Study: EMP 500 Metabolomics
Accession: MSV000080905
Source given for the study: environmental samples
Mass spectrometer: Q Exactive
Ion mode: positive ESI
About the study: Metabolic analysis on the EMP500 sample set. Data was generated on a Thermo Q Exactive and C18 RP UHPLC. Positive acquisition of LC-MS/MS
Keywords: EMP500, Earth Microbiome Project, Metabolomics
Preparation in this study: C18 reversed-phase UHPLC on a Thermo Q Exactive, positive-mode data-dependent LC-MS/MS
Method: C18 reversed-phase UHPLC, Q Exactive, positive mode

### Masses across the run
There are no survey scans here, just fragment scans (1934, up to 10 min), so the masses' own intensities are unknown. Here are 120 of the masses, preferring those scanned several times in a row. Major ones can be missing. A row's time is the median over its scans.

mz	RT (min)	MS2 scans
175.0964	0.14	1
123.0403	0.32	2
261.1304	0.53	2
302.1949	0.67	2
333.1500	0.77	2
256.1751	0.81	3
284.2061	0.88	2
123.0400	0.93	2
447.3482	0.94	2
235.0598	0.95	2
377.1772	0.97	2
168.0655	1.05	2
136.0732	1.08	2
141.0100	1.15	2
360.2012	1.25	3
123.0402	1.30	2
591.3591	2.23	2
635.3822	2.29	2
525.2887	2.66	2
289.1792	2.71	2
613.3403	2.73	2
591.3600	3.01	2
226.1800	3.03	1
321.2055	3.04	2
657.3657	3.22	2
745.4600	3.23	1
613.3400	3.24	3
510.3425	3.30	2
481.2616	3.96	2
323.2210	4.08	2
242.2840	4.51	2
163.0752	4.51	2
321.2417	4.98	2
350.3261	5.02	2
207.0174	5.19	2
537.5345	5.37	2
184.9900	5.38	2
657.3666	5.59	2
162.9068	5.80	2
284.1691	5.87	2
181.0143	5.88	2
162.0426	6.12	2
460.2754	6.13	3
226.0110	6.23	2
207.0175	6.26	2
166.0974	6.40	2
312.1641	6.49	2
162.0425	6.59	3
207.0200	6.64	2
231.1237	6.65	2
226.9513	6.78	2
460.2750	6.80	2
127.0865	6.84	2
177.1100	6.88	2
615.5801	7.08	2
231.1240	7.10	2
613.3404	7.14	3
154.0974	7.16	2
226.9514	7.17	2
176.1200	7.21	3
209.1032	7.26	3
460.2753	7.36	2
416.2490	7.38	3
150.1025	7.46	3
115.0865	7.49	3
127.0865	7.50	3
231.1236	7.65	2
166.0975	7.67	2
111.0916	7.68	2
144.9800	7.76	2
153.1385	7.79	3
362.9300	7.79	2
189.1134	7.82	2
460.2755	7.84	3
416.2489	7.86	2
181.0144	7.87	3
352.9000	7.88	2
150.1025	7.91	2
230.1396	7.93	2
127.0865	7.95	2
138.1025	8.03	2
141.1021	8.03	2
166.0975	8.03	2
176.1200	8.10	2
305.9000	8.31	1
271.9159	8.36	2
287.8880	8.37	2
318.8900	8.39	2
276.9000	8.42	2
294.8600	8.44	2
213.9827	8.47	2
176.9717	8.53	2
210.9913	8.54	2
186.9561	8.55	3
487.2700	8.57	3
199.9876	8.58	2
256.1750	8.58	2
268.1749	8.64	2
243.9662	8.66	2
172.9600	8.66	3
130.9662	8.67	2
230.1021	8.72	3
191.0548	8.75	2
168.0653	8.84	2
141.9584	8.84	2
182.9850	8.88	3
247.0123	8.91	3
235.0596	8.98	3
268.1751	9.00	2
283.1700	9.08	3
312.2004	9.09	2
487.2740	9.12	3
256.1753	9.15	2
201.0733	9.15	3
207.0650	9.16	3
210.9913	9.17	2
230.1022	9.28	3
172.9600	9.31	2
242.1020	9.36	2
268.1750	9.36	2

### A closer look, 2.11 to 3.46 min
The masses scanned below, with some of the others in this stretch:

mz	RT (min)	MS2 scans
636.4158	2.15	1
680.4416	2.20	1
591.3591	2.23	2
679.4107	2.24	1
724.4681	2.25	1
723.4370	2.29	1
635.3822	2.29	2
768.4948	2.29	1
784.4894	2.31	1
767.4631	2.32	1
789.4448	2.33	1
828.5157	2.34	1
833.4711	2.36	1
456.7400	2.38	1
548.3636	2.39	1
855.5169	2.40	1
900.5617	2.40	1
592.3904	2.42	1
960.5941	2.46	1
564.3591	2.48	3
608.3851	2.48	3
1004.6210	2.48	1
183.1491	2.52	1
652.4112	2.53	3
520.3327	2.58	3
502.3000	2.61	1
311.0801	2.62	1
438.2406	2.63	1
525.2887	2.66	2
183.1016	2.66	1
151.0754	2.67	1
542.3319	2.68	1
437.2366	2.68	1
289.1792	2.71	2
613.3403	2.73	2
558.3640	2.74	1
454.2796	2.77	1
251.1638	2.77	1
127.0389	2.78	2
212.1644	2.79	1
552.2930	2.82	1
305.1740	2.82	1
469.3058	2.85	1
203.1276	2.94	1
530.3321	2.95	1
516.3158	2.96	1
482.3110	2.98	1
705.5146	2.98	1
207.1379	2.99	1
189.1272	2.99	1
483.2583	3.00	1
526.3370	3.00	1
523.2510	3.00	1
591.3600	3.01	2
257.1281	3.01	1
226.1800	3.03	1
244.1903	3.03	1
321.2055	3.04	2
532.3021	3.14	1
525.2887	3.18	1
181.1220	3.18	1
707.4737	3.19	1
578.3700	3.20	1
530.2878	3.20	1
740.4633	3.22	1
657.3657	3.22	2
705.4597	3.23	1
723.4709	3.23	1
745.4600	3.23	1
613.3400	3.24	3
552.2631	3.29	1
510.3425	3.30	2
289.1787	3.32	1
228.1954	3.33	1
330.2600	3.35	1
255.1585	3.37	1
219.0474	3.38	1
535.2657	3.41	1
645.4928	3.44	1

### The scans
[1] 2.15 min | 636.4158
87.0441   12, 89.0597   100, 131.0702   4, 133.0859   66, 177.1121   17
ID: C28H62NO14+; most likely C28H58O14 as [M+NH4]+. No structure assigned. Likely class: Organooxygen compounds.
Structure candidates for C28H58O14 [M+NH4]+, most likely first:
- 19% CCOCCOCCOCCOCCOCCOCCOCCOCCOCCOCCOCCOCCOCCO
- 13% OCCOCCOCCOCCOCCOCCOCCCCOCCOCCOCCOCCOCCOCCO (in silico)
- 68% other
Fragment ions:
- 87.0441 C4H7O2+
- 89.0597 C4H9O2+
- 131.0702 C6H11O3+
- 177.1121 C8H17O4+

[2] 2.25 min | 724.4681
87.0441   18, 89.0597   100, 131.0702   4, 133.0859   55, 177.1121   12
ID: Tentative composition C32H70NO16+.
Structure candidates for C32H66O16 [M+NH4]+, most likely first:
- 11% OCCOCCOCCOCCOCCOCCOCCOCCCCOCCOCCOCCOCCOCCOCCOCCO (in silico)
- 4% CCOCCOCCOCCOCCOCCOCCOCCOCCOCCOCCOCCOCCOCCOCCOCCO
- 85% other
Fragment ions:
- 87.0441 C4H7O2+
- 89.0597 C4H9O2+
- 131.0702 C6H11O3+
- 177.1121 C8H17O4+

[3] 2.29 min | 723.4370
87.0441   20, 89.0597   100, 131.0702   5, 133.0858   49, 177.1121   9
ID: HO-PEG16-OH, OCCOCCOCCOCCOCCOCCOCCOCCOCCOCCOCCOCCOCCOCCOCCOCCO; C32H66O17, [M+H]+. No standard was run. Likely class: Organooxygen compounds.
Structure candidates for C32H66O17 [M+H]+, most likely first:
- 95% HO-PEG16-OH, OCCOCCOCCOCCOCCOCCOCCOCCOCCOCCOCCOCCOCCOCCOCCOCCO
- 5% other
Fragment ions:
- 87.0441 C4H7O2+
- 89.0597 C4H9O2+ (piece *CCOCCO)
- 131.0702 C6H11O3+
- 177.1121 C8H17O4+ (piece *CCOCCOCCOCCO)

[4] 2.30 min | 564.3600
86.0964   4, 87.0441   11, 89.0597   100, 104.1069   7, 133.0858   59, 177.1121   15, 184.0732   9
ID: The ion is C24H54NO13+. Likely class: Organooxygen compounds.
Fragment ions:
- 87.0441 C4H7O2+
- 89.0597 C4H9O2+
- 177.1121 C8H17O4+

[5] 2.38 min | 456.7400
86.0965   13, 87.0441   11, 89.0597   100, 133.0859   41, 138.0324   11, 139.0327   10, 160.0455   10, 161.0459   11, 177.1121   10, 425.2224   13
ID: By mass alone: 89.0597 C4H9O2+, 87.0441 C4H7O2+, 86.0965 C5H12N+. Often a marker: 89.0597 (polyethylene glycol unit); isomers are possible.

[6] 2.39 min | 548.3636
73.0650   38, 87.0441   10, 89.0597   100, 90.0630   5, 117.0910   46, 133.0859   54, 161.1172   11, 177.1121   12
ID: C24H54NO12+; most likely C24H50O12 as [M+NH4]+. No structure assigned. Likely class: Organooxygen compounds.
Structure candidates for C24H50O12 [M+NH4]+, most likely first:
- 20% CCOCCOCCOCCOCCOCCOCCOCCOCCOCCOCCOCCO (in silico)
- 3% CCC(O)COCCOCCOCCOCCOCCOCCOCCOCCOCCOCCO
- 77% other
Fragment ions:
- 73.0650 C4H9O+
- 87.0441 C4H7O2+
- 89.0597 C4H9O2+
- 117.0910 C6H13O2+
- 161.1172 C8H17O3+
- 177.1121 C8H17O4+

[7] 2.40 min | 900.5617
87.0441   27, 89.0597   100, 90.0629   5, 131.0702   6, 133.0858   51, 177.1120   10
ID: By mass alone: 131.0702 C6H11O3+, 89.0597 C4H9O2+, 87.0441 C4H7O2+. Often a marker: 89.0597 (polyethylene glycol unit); isomers are possible.

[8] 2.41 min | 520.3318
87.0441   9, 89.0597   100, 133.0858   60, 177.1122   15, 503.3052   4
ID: Neutral formula C22H46O12 ([M+NH4]+); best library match undecaethylene glycol, SMILES OCCOCCOCCOCCOCCOCCOCCOCCOCCOCCOCCO. Stereochemistry is not determined. Class: Organic oxygen compounds / Organooxygen compounds.
Fragment ions:
- 87.0441 C4H7O2+
- 89.0597 C4H9O2+ (piece *CCOCCO)
- 177.1122 C8H17O4+ (piece *CCOCCOCCOCCO)
- 503.3052 C22H47O12+ (loss of NH3)

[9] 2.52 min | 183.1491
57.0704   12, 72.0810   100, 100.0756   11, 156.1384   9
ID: C10H19N2O+; most likely C10H18N2O as [M+H]+. No structure assigned.
Fragment ions:
- 57.0704 C4H9+
- 72.0810 C4H10N+
- 100.0756 C5H10NO+ (loss of C5H9N)
- 156.1384 C9H18NO+ (loss of HCN)

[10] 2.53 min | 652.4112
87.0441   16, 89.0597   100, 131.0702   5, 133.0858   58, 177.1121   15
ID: Level 3: C28H58O15 | [M+NH4]+ | HO-PEG14-OH or isomer | OCCOCCOCCOCCOCCOCCOCCOCCOCCOCCOCCOCCOCCOCCO.
Fragment ions:
- 87.0441 C4H7O2+
- 89.0597 C4H9O2+
- 131.0702 C6H11O3+
- 177.1121 C8H17O4+

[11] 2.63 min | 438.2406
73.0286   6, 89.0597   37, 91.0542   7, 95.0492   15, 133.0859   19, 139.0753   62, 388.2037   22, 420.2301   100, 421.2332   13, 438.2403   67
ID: Losses from the precursor: H2O to 420.2301. By mass alone: 95.0492 C6H7O+, 91.0542 C7H7+, 89.0597 C4H9O2+, 73.0286 C3H5O2+. Often a marker: 89.0597 (polyethylene glycol unit); isomers are possible. Tentative formulas, best first: C23H37NO5P+, score 0.29.

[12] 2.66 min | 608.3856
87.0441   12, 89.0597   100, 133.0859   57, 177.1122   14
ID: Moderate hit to HO-PEG13-OH, OCCOCCOCCOCCOCCOCCOCCOCCOCCOCCOCCOCCOCCO; C26H54O14 as [M+NH4]+. The formula is firmer than the structure.
Fragment ions:
- 87.0441 C4H7O2+
- 89.0597 C4H9O2+
- 177.1122 C8H17O4+

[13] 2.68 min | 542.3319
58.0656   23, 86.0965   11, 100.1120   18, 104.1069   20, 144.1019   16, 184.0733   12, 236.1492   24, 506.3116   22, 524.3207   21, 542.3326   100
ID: Precursor ion composition C28H48NO9+; no structure assigned.
Fragment ions:
- 58.0656 C3H8N+
- 86.0965 C5H12N+
- 100.1120 C6H14N+
- 104.1069 C5H14NO+
- 144.1019 C7H14NO2+
- 236.1492 C10H22NO5+
- 506.3116 C28H44NO7+ (loss of 2 H2O)
- 524.3207 C28H46NO8+ (loss of H2O)
- 542.3326 precursor

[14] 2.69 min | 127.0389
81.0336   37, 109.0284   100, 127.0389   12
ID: The ion is C6H7O3+.
Fragment ions:
- 81.0336 C5H5O+ (loss of CH2O2)
- 109.0284 C6H5O2+ (loss of H2O)
- 127.0389 precursor

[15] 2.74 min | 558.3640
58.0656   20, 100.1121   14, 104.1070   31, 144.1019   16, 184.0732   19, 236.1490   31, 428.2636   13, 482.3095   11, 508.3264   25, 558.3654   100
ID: Tentative formulas, best first: C29H52NO9+, score 0.67. Assuming C29H52NO9+: peaks explained: 508.3264 C28H46NO7+, 482.3095 C26H44NO7+, 428.2636 C22H38NO7+, 236.1490 C10H22NO5+, 144.1019 C7H14NO2+, 104.1070 C5H14NO+, 100.1121 C6H14N+, 58.0656 C3H8N+.

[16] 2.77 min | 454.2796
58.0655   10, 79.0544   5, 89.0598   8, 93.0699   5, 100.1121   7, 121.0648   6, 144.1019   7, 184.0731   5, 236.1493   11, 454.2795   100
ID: The ion is best explained as C24H40NO7+.
Fragment ions:
- 58.0655 C3H8N+
- 79.0544 C6H7+
- 93.0699 C7H9+
- 100.1121 C6H14N+
- 121.0648 C8H9O+
- 144.1019 C7H14NO2+
- 236.1493 C10H22NO5+
- 454.2795 precursor

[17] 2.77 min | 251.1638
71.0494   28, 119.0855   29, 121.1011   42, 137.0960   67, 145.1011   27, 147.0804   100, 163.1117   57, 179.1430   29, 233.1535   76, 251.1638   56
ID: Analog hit: 1-methyl-4-(6-methylhept-5-en-2-yl)-2,3-dioxabicyclo[2.2.2]oct-5-ene | CC(C)=CCCC(C)C12C=CC(C)(CC1)OO2 | [M+H]+ | delta +13.9793 | +O -H2. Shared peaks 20, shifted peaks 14. That gives C15H22O3 ([M+H]+). The scaffold is a hypothesis.
Fragment ions:
- 71.0494 C4H7O+
- 119.0855 C9H11+
- 121.1011 C9H13+
- 137.0960 C9H13O+
- 145.1011 C11H13+
- 147.0804 C10H11O+
- 163.1117 C11H15O+ (loss of C4H8O2)
- 179.1430 C12H19O+ (loss of C3H4O2)
- 233.1535 C15H21O2+ (loss of H2O)
- 251.1638 precursor

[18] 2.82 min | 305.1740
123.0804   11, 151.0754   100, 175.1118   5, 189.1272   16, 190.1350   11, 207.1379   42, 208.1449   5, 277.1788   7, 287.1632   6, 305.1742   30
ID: The ion is C18H25O4+.
Fragment ions:
- 123.0804 C8H11O+
- 151.0754 C9H11O2+
- 175.1118 C12H15O+
- 189.1272 C13H17O+
- 190.1350 C13H18O+•
- 207.1379 C13H19O2+ (loss of C5H6O2)
- 277.1788 C17H25O3+ (loss of CO)
- 287.1632 C18H23O3+ (loss of H2O)
- 305.1742 precursor

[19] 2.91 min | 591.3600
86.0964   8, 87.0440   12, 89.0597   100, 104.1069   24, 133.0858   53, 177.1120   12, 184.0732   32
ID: By mass alone: 104.1069 C5H14NO+, 89.0597 C4H9O2+, 87.0440 C4H7O2+, 86.0964 C5H12N+. Often a marker: 104.1069 (choline), 89.0597 (polyethylene glycol unit); isomers are possible.

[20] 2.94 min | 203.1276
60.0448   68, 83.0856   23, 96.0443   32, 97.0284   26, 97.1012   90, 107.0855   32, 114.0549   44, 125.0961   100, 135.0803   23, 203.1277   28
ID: [M+H]+ of C10H18O4; a weak lead is COC(=O)CCCCCCCC(=O)O or something close to it.
Structure candidates for C10H18O4 [M+H]+, most likely first:
- 26% COC(=O)CCCCCCCC(=O)O
- 9% Sebacic acid, O=C(O)CCCCCCCCC(=O)O
- 65% other
Fragment ions:
- 83.0856 C6H11+
- 97.0284 C5H5O2+
- 97.1012 C7H13+
- 107.0855 C8H11+
- 125.0961 C8H13O+ (loss of C2H6O3)
- 135.0803 C9H11O+
- 203.1277 precursor

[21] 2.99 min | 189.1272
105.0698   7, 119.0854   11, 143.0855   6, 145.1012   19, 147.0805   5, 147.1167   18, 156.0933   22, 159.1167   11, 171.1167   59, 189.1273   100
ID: The ion is C13H17O+.
Fragment ions:
- 105.0698 C8H9+ (loss of C5H8O)
- 119.0854 C9H11+ (loss of C4H6O)
- 143.0855 C11H11+ (loss of C2H6O)
- 145.1012 C11H13+ (loss of C2H4O)
- 147.0805 C10H11O+ (loss of C3H6)
- 147.1167 C11H15+ (loss of C2H2O)
- 156.0933 C12H12+•
- 159.1167 C12H15+ (loss of CH2O)
- 171.1167 C13H15+ (loss of H2O)
- 189.1273 precursor

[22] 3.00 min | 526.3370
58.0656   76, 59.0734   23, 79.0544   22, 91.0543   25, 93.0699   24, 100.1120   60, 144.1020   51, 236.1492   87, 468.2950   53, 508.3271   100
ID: C28H48NO8+; most likely C28H47NO8 as [M+H]+. No structure assigned.
Fragment ions:
- 58.0656 C3H8N+
- 79.0544 C6H7+
- 91.0543 C7H7+
- 93.0699 C7H9+
- 100.1120 C6H14N+
- 144.1020 C7H14NO2+
- 236.1492 C10H22NO5+
- 468.2950 C25H42NO7+ (loss of C3H6O)
- 508.3271 C28H46NO7+ (loss of H2O)

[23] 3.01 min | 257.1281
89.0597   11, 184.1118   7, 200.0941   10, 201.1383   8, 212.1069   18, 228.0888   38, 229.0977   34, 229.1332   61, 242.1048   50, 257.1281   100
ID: The ion is C15H17N2O2+.
Fragment ions:
- 184.1118 C13H14N+ (loss of C2H3NO2)
- 200.0941 C12H12N2O+•
- 201.1383 C13H17N2+ (loss of C2O2)
- 212.1069 C14H14NO+ (loss of CH3NO)
- 228.0888 C13H12N2O2+•
- 229.0977 C13H13N2O2+ (loss of C2H4)
- 229.1332 C14H17N2O+ (loss of CO)
- 242.1048 C14H14N2O2+•
- 257.1281 precursor

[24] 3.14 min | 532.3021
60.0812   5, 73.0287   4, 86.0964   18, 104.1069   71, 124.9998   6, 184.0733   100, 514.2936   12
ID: Likely the lipid PC 18:3 (C26H46NO8P, [M+H]+).
Fragment ions:
- 60.0812 C3H10N+
- 73.0287 C3H5O2+
- 86.0964 C5H12N+
- 104.1069 C5H14NO+
- 124.9998 C2H6O4P+
- 184.0733 C5H15NO4P+
- 514.2936 C26H45NO7P+ (loss of H2O)

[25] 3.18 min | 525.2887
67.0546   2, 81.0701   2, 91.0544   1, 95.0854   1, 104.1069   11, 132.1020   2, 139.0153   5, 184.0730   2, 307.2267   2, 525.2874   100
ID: The ion is C22H46NaO12+. Likely class: Organooxygen compounds. Another ion of the same compound would help confirm this.
Fragment ions:
- 67.0546 C5H7+
- 81.0701 C6H9+
- 91.0544 C7H7+
- 95.0854 C7H11+
- 307.2267 C19H31O3+
- 525.2874 precursor

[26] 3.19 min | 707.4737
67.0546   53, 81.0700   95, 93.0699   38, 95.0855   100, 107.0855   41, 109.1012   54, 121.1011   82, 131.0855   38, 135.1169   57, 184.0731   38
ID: By mass alone: 135.1169 C10H15+, 131.0855 C10H11+, 121.1011 C9H13+, 109.1012 C8H13+, 107.0855 C8H11+, 95.0855 C7H11+, 93.0699 C7H9+, 81.0700 C6H9+, 67.0546 C5H7+. Tentative formulas, best first: C39H68N2O7P+, score 0.09.

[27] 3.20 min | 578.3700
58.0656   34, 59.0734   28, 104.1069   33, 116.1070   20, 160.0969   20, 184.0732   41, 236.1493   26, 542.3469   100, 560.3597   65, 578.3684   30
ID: Losses from the precursor: H2O to 560.3597. Tentative formulas, best first: C32H52NO8+, score 0.77; C27H57NNaO8S+, score 0.15. Assuming C32H52NO8+: fragment formulas: 560.3597 C32H50NO7+, 542.3469 C32H48NO6+, 236.1493 C10H22NO5+, 160.0969 C7H14NO3+, 116.1070 C6H14NO+, 104.1069 C5H14NO+, 58.0656 C3H8N+.

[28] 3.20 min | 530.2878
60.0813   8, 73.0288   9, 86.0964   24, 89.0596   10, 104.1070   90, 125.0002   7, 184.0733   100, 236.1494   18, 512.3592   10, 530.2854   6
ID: Tentative formulas, best first: C26H45NO8P+, score 0.52. Top candidate: [M+H]+ of C26H44NO8P. Assuming C26H45NO8P+: assigned ions: 236.1494 C10H22NO5+, 184.0733 C5H15NO4P+, 125.0002 C2H6O4P+, 104.1070 C5H14NO+, 89.0596 C4H9O2+, 86.0964 C5H12N+, 73.0288 C3H5O2+, 60.0813 C3H10N+.

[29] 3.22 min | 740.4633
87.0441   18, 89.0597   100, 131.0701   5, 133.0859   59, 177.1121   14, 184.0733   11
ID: Likely HO-PEG16-OH, OCCOCCOCCOCCOCCOCCOCCOCCOCCOCCOCCOCCOCCOCCOCCOCCO (C32H66O17, [M+NH4]+). Likely class: Organooxygen compounds.
Structure candidates for C32H66O17 [M+NH4]+, most likely first:
- 83% HO-PEG16-OH, OCCOCCOCCOCCOCCOCCOCCOCCOCCOCCOCCOCCOCCOCCOCCOCCO
- 17% other
Fragment ions:
- 87.0441 C4H7O2+
- 89.0597 C4H9O2+ (piece *CCOCCO)
- 131.0701 C6H11O3+
- 177.1121 C8H17O4+ (piece *CCOCCOCCOCCO)

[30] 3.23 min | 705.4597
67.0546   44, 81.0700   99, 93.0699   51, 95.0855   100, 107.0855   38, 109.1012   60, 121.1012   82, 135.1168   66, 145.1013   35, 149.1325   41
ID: By mass alone: 149.1325 C11H17+, 145.1013 C11H13+, 135.1168 C10H15+, 121.1012 C9H13+, 109.1012 C8H13+, 107.0855 C8H11+, 95.0855 C7H11+, 93.0699 C7H9+, 81.0700 C6H9+, 67.0546 C5H7+. Tentative formulas, best first: C40H65O10+, score 0.11.

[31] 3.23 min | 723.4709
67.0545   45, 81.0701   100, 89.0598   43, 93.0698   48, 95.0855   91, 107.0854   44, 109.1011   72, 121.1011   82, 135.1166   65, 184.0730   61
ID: By mass alone: 135.1166 C10H15+, 121.1011 C9H13+, 109.1011 C8H13+, 107.0854 C8H11+, 95.0855 C7H11+, 93.0698 C7H9+, 89.0598 C4H9O2+, 81.0701 C6H9+, 67.0545 C5H7+. Often a marker: 89.0598 (polyethylene glycol unit); isomers are possible. Tentative formulas, best first: C39H68N2O8P+, score 0.14.

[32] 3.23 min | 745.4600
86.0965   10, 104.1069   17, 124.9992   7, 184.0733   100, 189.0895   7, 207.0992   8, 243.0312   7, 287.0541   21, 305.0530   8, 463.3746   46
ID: By mass alone: 104.1069 C5H14NO+, 86.0965 C5H12N+. Often a marker: 104.1069 (choline); isomers are possible.

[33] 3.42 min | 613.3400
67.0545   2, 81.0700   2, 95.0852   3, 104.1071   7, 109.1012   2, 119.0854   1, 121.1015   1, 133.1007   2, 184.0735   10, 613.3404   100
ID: By mass alone: 121.1015 C9H13+, 119.0854 C9H11+, 109.1012 C8H13+, 104.1071 C5H14NO+, 95.0852 C7H11+, 81.0700 C6H9+, 67.0545 C5H7+. Often a marker: 104.1071 (choline); isomers are possible.

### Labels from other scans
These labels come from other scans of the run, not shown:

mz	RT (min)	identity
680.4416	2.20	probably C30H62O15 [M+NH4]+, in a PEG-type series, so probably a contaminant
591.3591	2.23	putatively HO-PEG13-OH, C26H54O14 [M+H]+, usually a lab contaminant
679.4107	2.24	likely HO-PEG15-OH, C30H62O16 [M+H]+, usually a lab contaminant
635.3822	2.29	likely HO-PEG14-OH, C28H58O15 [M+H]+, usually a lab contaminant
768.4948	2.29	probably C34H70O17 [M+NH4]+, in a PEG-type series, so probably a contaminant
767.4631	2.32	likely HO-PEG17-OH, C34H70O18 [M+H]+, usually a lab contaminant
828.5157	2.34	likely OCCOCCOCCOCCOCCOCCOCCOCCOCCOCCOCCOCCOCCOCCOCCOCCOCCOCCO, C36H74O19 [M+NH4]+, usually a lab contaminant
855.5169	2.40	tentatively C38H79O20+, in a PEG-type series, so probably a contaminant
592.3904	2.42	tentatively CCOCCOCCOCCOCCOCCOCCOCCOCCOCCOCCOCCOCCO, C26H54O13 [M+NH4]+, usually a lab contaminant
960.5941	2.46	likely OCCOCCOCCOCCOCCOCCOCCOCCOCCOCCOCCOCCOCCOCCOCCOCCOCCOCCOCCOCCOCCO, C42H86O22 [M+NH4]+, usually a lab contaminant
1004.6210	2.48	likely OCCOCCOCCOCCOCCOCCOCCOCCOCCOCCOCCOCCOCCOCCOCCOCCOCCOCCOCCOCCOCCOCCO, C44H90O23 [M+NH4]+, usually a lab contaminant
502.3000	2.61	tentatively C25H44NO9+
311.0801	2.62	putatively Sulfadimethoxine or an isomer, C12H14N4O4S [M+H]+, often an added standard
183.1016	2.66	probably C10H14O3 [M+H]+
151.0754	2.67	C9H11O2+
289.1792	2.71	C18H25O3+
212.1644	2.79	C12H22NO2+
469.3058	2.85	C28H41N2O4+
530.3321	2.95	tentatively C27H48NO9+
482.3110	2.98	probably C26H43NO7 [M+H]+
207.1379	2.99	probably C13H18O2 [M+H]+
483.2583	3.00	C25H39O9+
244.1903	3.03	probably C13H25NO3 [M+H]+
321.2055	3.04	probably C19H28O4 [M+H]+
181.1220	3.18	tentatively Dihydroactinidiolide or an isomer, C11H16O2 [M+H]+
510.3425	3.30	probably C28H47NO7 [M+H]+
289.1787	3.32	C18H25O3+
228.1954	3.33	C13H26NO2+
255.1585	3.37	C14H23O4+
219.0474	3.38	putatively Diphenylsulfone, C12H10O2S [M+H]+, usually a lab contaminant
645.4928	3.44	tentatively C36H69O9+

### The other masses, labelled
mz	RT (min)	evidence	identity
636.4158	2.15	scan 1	probably C28H58O14 [M+NH4]+, in a PEG-type series, so probably a contaminant
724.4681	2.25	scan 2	tentatively C32H70NO16+, in a PEG-type series, so probably a contaminant
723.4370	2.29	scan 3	HO-PEG16-OH, C32H66O17 [M+H]+, usually a lab contaminant
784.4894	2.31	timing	probably [M+NH4]+ of the molecule that gives 767.4631 (likely HO-PEG17-OH), usually a lab contaminant
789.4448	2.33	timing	probably [M+Na]+ of the molecule that gives 767.4631 (likely HO-PEG17-OH), usually a lab contaminant
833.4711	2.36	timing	probably [M+Na]+ of the molecule that gives 828.5157 (C36H74O19), usually a lab contaminant
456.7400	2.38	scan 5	unknown
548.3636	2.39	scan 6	probably C24H50O12 [M+NH4]+, in a PEG-type series, so probably a contaminant
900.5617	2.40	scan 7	unknown
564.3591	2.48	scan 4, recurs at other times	C24H54NO13+ (perhaps background, or a peak's tail)
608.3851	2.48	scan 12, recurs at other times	tentatively HO-PEG13-OH or an isomer, C26H54O14 [M+NH4]+, usually a lab contaminant (perhaps background, or a peak's tail)
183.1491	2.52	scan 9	probably C10H18N2O [M+H]+
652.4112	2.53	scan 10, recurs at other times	tentatively HO-PEG14-OH or an isomer, C28H58O15 [M+NH4]+, usually a lab contaminant (perhaps background, or a peak's tail)
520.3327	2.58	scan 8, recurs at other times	putatively undecaethylene glycol, C22H46O12 [M+NH4]+, usually a lab contaminant (perhaps background, or a peak's tail)
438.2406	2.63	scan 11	unknown
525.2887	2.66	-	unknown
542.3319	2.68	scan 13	C28H48NO9+
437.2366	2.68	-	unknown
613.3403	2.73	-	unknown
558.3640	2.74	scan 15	unknown
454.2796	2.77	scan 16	C24H40NO7+
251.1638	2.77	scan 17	probably C15H22O3 [M+H]+
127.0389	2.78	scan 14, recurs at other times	C6H7O3+ (perhaps background, or a peak's tail)
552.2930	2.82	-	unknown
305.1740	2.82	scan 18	C18H25O4+
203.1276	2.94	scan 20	tentatively COC(=O)CCCCCCCC(=O)O or an isomer, C10H18O4 [M+H]+
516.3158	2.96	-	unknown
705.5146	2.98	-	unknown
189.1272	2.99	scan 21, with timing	probably [M+H-H2O]+ of the molecule that gives 207.1379 (C13H18O2)
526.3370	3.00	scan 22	probably C28H47NO8 [M+H]+
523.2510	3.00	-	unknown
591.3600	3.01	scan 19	unknown
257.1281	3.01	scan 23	C15H17N2O2+
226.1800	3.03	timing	probably [M+H-H2O]+ of the molecule that gives 244.1903 (C13H25NO3)
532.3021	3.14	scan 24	likely PC 18:3, C26H46NO8P [M+H]+
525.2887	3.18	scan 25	probably C22H46NaO12+
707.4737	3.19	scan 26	unknown
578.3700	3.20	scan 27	unknown
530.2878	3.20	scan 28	unknown
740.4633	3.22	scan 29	likely HO-PEG16-OH, C32H66O17 [M+NH4]+, usually a lab contaminant
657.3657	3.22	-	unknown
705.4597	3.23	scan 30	unknown
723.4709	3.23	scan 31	unknown
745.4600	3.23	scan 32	unknown
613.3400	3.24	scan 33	unknown
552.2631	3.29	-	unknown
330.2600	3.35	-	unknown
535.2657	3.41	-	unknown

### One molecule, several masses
- At 2.32 min, 3 masses probably come from one molecule, likely HO-PEG17-OH (C34H70O18), usually a lab contaminant: 767.4631 [M+H]+, 789.4448 [M+Na]+ and 784.4894 [M+NH4]+.
- At 2.34 min, 2 masses probably come from one molecule, likely OCCOCCOCCOCCOCCOCCOCCOCCOCCOCCOCCOCCOCCOCCOCCOCCOCCOCCO (C36H74O19), usually a lab contaminant: 828.5157 [M+NH4]+ and 833.4711 [M+Na]+.
- At 2.99 min, 2 masses probably come from one molecule, C13H18O2: 207.1379 [M+H]+ and 189.1272 [M+H-H2O]+.
- At 3.03 min, 2 masses probably come from one molecule, C13H25NO3: 244.1903 [M+H]+ and 226.1800 [M+H-H2O]+.